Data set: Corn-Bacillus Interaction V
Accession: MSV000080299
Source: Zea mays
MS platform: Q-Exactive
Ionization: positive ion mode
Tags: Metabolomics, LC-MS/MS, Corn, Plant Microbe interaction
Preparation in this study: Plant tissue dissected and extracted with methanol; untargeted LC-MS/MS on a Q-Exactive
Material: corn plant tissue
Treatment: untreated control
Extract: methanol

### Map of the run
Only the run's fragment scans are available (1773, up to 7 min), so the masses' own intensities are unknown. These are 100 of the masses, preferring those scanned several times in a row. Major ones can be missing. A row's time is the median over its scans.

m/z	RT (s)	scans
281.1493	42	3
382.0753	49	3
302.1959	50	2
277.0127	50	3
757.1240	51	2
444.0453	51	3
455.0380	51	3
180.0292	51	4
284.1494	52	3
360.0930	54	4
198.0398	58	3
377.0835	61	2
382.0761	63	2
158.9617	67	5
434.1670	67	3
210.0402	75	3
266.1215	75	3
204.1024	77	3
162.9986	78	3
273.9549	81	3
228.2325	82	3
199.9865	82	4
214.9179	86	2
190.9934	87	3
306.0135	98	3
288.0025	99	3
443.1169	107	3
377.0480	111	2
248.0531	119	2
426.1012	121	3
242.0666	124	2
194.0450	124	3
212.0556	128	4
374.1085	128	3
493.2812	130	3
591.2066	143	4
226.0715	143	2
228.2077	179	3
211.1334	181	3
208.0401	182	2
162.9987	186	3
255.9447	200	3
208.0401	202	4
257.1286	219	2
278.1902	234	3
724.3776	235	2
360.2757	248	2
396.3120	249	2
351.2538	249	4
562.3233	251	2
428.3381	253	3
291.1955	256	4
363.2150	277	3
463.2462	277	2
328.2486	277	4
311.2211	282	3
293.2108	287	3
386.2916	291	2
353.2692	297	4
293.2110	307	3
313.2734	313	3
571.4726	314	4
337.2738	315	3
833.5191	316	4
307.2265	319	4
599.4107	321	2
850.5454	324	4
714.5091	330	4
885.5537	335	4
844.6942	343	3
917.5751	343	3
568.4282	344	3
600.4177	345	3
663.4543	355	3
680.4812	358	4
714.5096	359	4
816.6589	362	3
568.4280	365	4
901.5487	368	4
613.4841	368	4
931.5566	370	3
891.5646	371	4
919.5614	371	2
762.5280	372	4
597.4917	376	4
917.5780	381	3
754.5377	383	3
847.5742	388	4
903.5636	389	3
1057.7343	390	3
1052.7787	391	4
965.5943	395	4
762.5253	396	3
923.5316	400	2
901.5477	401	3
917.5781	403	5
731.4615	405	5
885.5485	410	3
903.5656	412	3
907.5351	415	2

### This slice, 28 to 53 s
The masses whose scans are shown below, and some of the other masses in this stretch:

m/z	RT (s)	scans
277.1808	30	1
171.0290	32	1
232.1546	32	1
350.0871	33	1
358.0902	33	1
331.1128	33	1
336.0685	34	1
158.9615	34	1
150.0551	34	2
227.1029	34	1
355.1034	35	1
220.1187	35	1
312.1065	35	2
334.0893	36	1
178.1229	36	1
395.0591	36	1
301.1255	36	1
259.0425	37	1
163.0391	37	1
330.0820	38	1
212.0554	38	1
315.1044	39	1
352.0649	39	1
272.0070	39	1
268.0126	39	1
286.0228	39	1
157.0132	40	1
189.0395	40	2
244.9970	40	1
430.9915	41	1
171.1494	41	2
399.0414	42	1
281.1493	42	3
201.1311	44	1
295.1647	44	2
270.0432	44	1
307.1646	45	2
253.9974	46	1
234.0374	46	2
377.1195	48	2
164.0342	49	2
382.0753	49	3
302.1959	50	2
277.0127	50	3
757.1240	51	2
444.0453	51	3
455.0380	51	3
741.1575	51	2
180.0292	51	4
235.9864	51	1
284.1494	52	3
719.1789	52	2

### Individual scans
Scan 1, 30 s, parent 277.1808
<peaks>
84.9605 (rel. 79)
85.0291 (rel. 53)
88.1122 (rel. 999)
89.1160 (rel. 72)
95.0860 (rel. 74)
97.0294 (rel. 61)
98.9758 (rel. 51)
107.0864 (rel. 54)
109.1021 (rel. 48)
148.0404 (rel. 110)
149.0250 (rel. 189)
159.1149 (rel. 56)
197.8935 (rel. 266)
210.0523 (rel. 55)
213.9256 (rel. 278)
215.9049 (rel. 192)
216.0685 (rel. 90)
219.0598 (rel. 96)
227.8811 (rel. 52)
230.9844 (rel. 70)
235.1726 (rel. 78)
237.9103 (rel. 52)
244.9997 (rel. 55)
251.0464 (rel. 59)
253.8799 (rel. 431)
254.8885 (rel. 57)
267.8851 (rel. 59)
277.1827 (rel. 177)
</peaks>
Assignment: Fragments with one fitting formula: 107.0864 C8H11+, 97.0294 C5H5O2+, 95.0860 C7H11+, 88.1122 C5H14N+, 85.0291 C4H5O2+. Formula: undetermined. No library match.

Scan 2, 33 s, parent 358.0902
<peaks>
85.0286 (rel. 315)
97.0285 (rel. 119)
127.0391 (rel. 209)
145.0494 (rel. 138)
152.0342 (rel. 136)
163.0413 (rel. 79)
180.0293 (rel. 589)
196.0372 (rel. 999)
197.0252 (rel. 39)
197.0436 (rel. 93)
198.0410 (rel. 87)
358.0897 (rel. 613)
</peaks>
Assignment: Losses from the precursor: C6H10O5 to 196.0372. Fragments with one fitting formula: 85.0286 C4H5O2+. Formula: undetermined. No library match.

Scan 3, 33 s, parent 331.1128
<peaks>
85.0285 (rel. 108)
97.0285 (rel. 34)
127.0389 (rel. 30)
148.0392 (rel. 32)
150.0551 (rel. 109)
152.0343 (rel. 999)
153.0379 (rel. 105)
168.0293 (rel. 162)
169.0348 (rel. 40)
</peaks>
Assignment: Ion C13H19N2O8+, likely [M+NH4]+ of C13H15NO8; structure open.
Fragment ions: m/z 85.0285 C4H5O2+; m/z 150.0551 C8H8NO2+ loss of C5H11NO6; m/z 152.0343 C7H6NO3+ loss of C6H13NO5; m/z 168.0293 C7H6NO4+ loss of C6H13NO4

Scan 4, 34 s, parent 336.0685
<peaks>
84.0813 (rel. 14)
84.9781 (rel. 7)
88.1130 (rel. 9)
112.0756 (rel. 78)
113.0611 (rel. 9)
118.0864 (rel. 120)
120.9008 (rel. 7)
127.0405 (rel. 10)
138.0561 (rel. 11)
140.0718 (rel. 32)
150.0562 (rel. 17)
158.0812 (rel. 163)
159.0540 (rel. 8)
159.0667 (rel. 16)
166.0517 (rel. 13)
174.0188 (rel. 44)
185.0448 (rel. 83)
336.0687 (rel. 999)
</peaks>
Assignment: Elutes with scan 3, and the two masses fit one molecule, C13H15NO8, as [M+NH4]+ there and [M+Na]+ here. That would make the ion C13H15NNaO8+.
Fragment ions: m/z 84.0813 C5H10N+; m/z 112.0756 C6H10NO+; m/z 118.0864 C5H12NO2+; m/z 158.0812 C7H12NO3+ loss of C6H3NaO5; m/z 185.0448 C8H9O5+ loss of C5H6NNaO3; m/z 336.0687 precursor

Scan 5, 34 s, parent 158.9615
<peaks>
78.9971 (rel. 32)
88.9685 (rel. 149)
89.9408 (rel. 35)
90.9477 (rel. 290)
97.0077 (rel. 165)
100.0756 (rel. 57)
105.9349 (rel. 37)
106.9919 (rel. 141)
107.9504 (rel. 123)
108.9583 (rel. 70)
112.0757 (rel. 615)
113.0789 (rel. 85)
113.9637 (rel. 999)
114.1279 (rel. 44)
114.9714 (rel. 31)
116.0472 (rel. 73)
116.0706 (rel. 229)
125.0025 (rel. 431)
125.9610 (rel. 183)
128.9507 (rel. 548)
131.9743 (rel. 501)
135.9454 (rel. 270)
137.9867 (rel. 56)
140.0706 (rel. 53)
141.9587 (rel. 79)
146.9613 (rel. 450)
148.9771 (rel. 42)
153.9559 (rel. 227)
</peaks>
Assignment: Likely salt cluster ion.

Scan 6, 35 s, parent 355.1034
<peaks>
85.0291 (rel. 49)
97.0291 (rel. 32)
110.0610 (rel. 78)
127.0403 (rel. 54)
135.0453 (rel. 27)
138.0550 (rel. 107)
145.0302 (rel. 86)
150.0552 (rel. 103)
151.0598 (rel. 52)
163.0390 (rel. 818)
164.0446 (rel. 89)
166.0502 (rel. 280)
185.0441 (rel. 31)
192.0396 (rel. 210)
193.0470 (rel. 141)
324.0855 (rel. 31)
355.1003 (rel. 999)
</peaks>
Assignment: Fragments with one fitting formula: 110.0610 C6H8NO+, 85.0291 C4H5O2+. Formula: undetermined. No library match.

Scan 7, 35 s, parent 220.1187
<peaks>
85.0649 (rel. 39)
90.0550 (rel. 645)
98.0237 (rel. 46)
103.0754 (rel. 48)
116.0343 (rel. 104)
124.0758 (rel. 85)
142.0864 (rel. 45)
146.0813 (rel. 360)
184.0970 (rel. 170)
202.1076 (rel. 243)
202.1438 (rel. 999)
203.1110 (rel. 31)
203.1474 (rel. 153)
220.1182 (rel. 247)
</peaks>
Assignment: [M+H]+ of C9H17NO5, probably pantothenic acid, CC(C)(CO)C(O)C(=O)NCCC(=O)O.
Possible structures for C9H17NO5 [M+H]+ (probability): pantothenic acid, CC(C)(CO)C(O)C(=O)NCCC(=O)O 84%; something else 16%
Fragment ions: m/z 90.0550 C3H8NO2+ loss of C6H10O3; m/z 98.0237 C4H4NO2+; m/z 103.0754 C5H11O2+ loss of C4H7NO3; m/z 116.0343 C4H6NO3+ loss of C5H12O2; m/z 124.0758 C7H10NO+; m/z 142.0864 C7H12NO2+ loss of C2H6O3; m/z 146.0813 C6H12NO3+ loss of C3H6O2; m/z 184.0970 C9H14NO3+ loss of 2 H2O; m/z 202.1076 C9H16NO4+ loss of H2O; m/z 220.1182 precursor

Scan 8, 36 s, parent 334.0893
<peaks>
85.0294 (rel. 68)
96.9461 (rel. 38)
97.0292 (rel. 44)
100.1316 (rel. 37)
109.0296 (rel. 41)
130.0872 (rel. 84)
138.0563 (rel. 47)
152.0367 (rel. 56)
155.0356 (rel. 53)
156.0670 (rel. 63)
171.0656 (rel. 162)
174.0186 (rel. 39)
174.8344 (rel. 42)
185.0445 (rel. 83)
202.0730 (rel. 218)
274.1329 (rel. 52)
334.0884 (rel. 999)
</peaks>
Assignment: Ion formula probably C14H17NNaO7+. Another ion of the same compound would help confirm this.

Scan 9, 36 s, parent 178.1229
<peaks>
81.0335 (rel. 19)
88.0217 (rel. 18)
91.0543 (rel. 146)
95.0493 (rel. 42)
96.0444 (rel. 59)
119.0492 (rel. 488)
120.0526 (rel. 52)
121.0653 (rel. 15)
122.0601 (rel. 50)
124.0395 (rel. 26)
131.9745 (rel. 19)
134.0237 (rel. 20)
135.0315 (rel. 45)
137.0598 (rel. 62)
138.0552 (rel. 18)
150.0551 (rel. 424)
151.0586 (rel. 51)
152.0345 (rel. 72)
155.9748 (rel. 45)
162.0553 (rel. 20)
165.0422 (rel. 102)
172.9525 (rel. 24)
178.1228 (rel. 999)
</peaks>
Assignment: Ion C11H16NO+, likely [M+H]+ of C11H15NO; structure open.

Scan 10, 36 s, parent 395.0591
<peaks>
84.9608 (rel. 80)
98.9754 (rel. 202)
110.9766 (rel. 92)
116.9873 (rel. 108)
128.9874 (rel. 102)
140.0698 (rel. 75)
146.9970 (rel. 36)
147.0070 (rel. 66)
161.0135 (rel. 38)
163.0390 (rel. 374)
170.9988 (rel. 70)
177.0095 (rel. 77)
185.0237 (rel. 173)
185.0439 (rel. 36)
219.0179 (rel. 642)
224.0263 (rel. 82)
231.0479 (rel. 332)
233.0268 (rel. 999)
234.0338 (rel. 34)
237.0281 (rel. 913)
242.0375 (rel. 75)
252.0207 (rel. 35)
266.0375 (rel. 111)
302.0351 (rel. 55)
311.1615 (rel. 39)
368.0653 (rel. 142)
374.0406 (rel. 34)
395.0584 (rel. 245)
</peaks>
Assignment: The ion is C15H16NaO11+. This scan alone may not settle the call.

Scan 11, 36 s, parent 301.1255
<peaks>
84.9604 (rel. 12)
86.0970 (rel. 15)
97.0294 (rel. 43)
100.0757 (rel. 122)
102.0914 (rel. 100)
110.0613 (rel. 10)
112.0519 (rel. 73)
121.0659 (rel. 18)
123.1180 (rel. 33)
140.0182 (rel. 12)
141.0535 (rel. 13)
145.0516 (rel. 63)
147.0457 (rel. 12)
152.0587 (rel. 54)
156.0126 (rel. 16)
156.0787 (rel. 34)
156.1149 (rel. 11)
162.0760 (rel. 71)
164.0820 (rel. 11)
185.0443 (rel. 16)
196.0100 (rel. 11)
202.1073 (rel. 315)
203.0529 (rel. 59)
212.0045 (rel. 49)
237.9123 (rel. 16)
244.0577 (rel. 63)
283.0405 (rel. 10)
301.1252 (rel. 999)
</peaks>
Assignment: Fragments with one fitting formula: 97.0294 C5H5O2+. Formula: undetermined. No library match.

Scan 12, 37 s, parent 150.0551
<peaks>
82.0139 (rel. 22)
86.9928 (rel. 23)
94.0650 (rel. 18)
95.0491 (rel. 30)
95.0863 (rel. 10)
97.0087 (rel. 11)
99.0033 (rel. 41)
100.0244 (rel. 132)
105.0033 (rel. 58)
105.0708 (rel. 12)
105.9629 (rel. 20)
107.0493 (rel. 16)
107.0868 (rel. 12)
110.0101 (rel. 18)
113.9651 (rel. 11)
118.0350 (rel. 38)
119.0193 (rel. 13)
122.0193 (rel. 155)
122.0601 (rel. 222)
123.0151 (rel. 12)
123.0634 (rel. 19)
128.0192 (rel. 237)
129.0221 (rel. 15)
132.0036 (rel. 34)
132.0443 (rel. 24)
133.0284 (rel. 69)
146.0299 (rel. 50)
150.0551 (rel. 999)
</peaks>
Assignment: Ion C8H8NO2+, likely [M+H]+ of C8H7NO2; structure open.

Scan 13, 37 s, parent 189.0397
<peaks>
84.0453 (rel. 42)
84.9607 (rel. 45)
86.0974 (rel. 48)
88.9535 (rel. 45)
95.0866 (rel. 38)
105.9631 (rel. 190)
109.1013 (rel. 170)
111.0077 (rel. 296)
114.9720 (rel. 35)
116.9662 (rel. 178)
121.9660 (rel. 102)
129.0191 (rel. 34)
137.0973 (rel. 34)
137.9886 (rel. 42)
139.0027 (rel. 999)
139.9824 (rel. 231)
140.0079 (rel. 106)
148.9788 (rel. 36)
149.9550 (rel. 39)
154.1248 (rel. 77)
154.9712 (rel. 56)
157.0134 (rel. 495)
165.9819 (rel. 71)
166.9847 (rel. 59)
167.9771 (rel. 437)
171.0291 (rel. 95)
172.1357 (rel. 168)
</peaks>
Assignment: Ion C7H9O6+, likely [M+H]+ of C7H8O6; structure open. This scan alone may not settle the call.
Possible structures for C7H8O6 [M+H]+ (probability): 2-(2-methoxy-2-oxoethylidene)butanedioic acid, COC(=O)C=C(CC(=O)O)C(=O)O 23%; 3-(methoxycarbonyl)pent-2-enedioic acid, COC(=O)C(=CC(=O)O)CC(=O)O 12%; something else 65%
Fragment ions: m/z 111.0077 C5H3O3+ loss of C2H6O3; m/z 157.0134 C6H5O5+ loss of CH4O; m/z 171.0291 C7H7O5+ loss of H2O

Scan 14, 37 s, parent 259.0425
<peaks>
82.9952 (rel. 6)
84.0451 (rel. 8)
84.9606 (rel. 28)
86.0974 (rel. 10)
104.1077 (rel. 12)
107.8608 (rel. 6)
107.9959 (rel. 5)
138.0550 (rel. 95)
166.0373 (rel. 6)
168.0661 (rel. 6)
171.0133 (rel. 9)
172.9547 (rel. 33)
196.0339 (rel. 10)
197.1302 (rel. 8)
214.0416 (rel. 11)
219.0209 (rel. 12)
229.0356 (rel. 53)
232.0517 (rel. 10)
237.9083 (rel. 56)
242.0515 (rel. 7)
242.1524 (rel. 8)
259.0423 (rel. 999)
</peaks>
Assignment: Fragments with one fitting formula: 84.0451 C4H6NO+. Formula: undetermined. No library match.

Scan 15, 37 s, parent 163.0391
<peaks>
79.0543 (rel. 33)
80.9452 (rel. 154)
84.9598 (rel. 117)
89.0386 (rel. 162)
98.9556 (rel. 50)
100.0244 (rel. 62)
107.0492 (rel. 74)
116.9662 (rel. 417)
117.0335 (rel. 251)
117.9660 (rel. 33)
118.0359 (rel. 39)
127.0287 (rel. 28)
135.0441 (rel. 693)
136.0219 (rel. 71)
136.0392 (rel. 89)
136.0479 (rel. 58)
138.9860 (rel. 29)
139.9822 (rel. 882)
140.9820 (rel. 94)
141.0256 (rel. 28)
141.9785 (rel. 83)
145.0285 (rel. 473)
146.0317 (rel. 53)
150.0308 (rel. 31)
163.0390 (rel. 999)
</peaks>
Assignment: Ion formula probably C9H7O3+.

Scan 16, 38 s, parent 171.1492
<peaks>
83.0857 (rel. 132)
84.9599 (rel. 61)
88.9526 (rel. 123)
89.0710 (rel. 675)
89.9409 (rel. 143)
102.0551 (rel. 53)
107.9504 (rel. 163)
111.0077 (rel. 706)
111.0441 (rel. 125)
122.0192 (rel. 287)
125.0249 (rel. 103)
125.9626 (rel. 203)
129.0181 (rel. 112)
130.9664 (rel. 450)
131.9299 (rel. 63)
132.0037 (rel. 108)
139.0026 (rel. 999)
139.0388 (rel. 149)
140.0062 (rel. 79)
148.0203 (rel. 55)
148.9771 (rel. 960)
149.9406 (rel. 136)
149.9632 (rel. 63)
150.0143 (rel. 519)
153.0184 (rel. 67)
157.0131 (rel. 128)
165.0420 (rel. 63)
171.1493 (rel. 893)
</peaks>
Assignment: Ion formula probably C9H19N2O+. This spectrum alone may not be enough to confirm it. Much of the strong signal is not assigned to this ion.

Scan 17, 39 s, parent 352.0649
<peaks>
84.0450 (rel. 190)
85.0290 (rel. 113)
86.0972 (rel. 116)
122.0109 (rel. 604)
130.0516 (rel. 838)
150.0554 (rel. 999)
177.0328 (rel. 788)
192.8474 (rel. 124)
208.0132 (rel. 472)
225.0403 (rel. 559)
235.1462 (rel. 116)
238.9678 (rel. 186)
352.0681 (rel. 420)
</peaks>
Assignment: Ion C13H15NNaO9+, likely [M+Na]+ of C13H15NO9; structure open. Another ion of the same compound would help confirm this.
Fragment ions: m/z 84.0450 C4H6NO+; m/z 85.0290 C4H5O2+; m/z 86.0972 C5H12N+; m/z 150.0554 C8H8NO2+; m/z 225.0403 C10H9O6+ loss of C3H6NNaO3; m/z 352.0681 precursor

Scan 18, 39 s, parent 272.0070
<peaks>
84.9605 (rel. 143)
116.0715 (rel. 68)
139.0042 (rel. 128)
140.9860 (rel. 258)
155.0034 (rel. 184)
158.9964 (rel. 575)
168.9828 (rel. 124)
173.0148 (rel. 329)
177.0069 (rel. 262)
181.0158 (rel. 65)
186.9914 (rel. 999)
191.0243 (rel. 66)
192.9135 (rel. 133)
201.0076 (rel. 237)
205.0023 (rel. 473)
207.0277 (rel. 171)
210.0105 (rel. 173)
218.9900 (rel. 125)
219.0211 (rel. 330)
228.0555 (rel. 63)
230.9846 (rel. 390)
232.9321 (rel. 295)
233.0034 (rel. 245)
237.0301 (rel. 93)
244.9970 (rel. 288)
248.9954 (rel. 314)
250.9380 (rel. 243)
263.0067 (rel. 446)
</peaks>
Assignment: Losses from the precursor: HCN to 244.9970. Fragments with one fitting formula: 116.0715 C5H10NO2+. Formula: undetermined. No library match.

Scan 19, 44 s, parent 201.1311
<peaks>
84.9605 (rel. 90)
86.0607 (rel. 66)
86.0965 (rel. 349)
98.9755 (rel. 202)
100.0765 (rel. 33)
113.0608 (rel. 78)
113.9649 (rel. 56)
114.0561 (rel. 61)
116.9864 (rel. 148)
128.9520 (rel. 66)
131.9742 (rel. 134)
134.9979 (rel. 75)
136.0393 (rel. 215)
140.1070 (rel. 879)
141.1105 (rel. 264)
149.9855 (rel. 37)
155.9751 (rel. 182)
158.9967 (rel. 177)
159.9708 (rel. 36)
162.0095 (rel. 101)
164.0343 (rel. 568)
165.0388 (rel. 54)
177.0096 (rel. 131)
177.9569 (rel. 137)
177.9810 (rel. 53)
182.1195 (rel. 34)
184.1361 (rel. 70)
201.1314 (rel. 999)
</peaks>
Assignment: Ion formula probably C10H18NO3+. What was isolated is the M+1 isotope of that ion.

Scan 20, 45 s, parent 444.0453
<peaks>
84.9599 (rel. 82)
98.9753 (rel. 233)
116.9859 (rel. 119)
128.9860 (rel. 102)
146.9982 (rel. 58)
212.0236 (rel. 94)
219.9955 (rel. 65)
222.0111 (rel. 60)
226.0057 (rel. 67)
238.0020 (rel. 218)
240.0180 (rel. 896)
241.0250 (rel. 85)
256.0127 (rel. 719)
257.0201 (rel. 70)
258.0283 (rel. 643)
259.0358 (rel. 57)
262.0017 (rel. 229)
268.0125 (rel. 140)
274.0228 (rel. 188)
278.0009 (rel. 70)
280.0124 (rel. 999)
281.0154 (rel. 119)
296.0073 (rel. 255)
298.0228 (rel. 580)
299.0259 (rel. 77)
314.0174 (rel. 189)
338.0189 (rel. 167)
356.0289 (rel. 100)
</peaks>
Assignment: Likely metal adduct ion.

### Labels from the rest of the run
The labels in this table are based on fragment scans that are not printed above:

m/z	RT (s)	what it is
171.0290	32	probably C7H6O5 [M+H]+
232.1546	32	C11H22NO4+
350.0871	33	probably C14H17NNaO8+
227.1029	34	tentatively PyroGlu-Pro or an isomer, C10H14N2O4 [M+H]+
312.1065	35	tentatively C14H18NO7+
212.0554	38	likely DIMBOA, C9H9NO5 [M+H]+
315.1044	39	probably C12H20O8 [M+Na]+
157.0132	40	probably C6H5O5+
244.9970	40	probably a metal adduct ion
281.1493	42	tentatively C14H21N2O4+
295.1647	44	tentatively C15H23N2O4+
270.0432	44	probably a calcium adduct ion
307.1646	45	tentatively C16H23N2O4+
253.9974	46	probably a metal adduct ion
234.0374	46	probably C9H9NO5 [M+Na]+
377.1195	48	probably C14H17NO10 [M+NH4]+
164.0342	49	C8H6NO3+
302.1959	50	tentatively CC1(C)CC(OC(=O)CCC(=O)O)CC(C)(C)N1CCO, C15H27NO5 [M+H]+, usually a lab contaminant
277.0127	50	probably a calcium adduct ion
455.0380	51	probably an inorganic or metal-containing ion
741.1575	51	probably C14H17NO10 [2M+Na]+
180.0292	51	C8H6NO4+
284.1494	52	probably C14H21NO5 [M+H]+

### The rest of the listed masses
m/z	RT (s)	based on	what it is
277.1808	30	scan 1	not assigned
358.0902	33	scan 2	not assigned
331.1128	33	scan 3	probably C13H15NO8 [M+NH4]+
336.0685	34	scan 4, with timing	probably [M+Na]+ of the molecule that gives 331.1128 (C13H15NO8)
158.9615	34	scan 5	probably a salt cluster ion
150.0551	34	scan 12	probably C8H7NO2 [M+H]+
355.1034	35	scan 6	not assigned
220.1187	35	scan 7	likely pantothenic acid, C9H17NO5 [M+H]+
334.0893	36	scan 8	tentatively C14H17NNaO7+
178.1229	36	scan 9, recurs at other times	probably C11H15NO [M+H]+ (perhaps background, or a peak's tail)
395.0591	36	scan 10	probably C15H16NaO11+
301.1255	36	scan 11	not assigned
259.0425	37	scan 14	not assigned
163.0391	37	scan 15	tentatively C9H7O3+
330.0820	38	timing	probably [M+H]+ of the molecule that gives 352.0649 (C13H15NO9)
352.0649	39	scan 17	probably C13H15NO9 [M+Na]+
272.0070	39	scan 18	not assigned
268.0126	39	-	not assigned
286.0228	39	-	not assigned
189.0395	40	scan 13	probably C7H8O6 [M+H]+
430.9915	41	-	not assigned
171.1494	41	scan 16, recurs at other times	tentatively C9H19N2O+ (the spectrum may be mixed) (perhaps background, or a peak's tail)
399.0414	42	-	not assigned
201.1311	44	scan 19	perhaps an isotope peak of C10H18NO3+
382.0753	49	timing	probably [M+Na]+ of the molecule that gives 377.1195 (C14H17NO10)
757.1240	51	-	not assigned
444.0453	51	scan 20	probably a metal adduct ion
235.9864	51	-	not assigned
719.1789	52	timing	probably [2M+H]+ of the molecule that gives 377.1195 (C14H17NO10)

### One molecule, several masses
- At 33 s, 2 masses probably come from one molecule, C13H15NO8: 331.1128 [M+NH4]+ and 336.0685 [M+Na]+.
- At 39 s, 2 masses probably come from one molecule, C13H15NO9: 352.0649 [M+Na]+ and 330.0820 [M+H]+.
- At 48 s, 3 masses probably come from one molecule, C14H17NO10: 377.1195 [M+NH4]+, 382.0753 [M+Na]+ and 719.1789 [2M+H]+.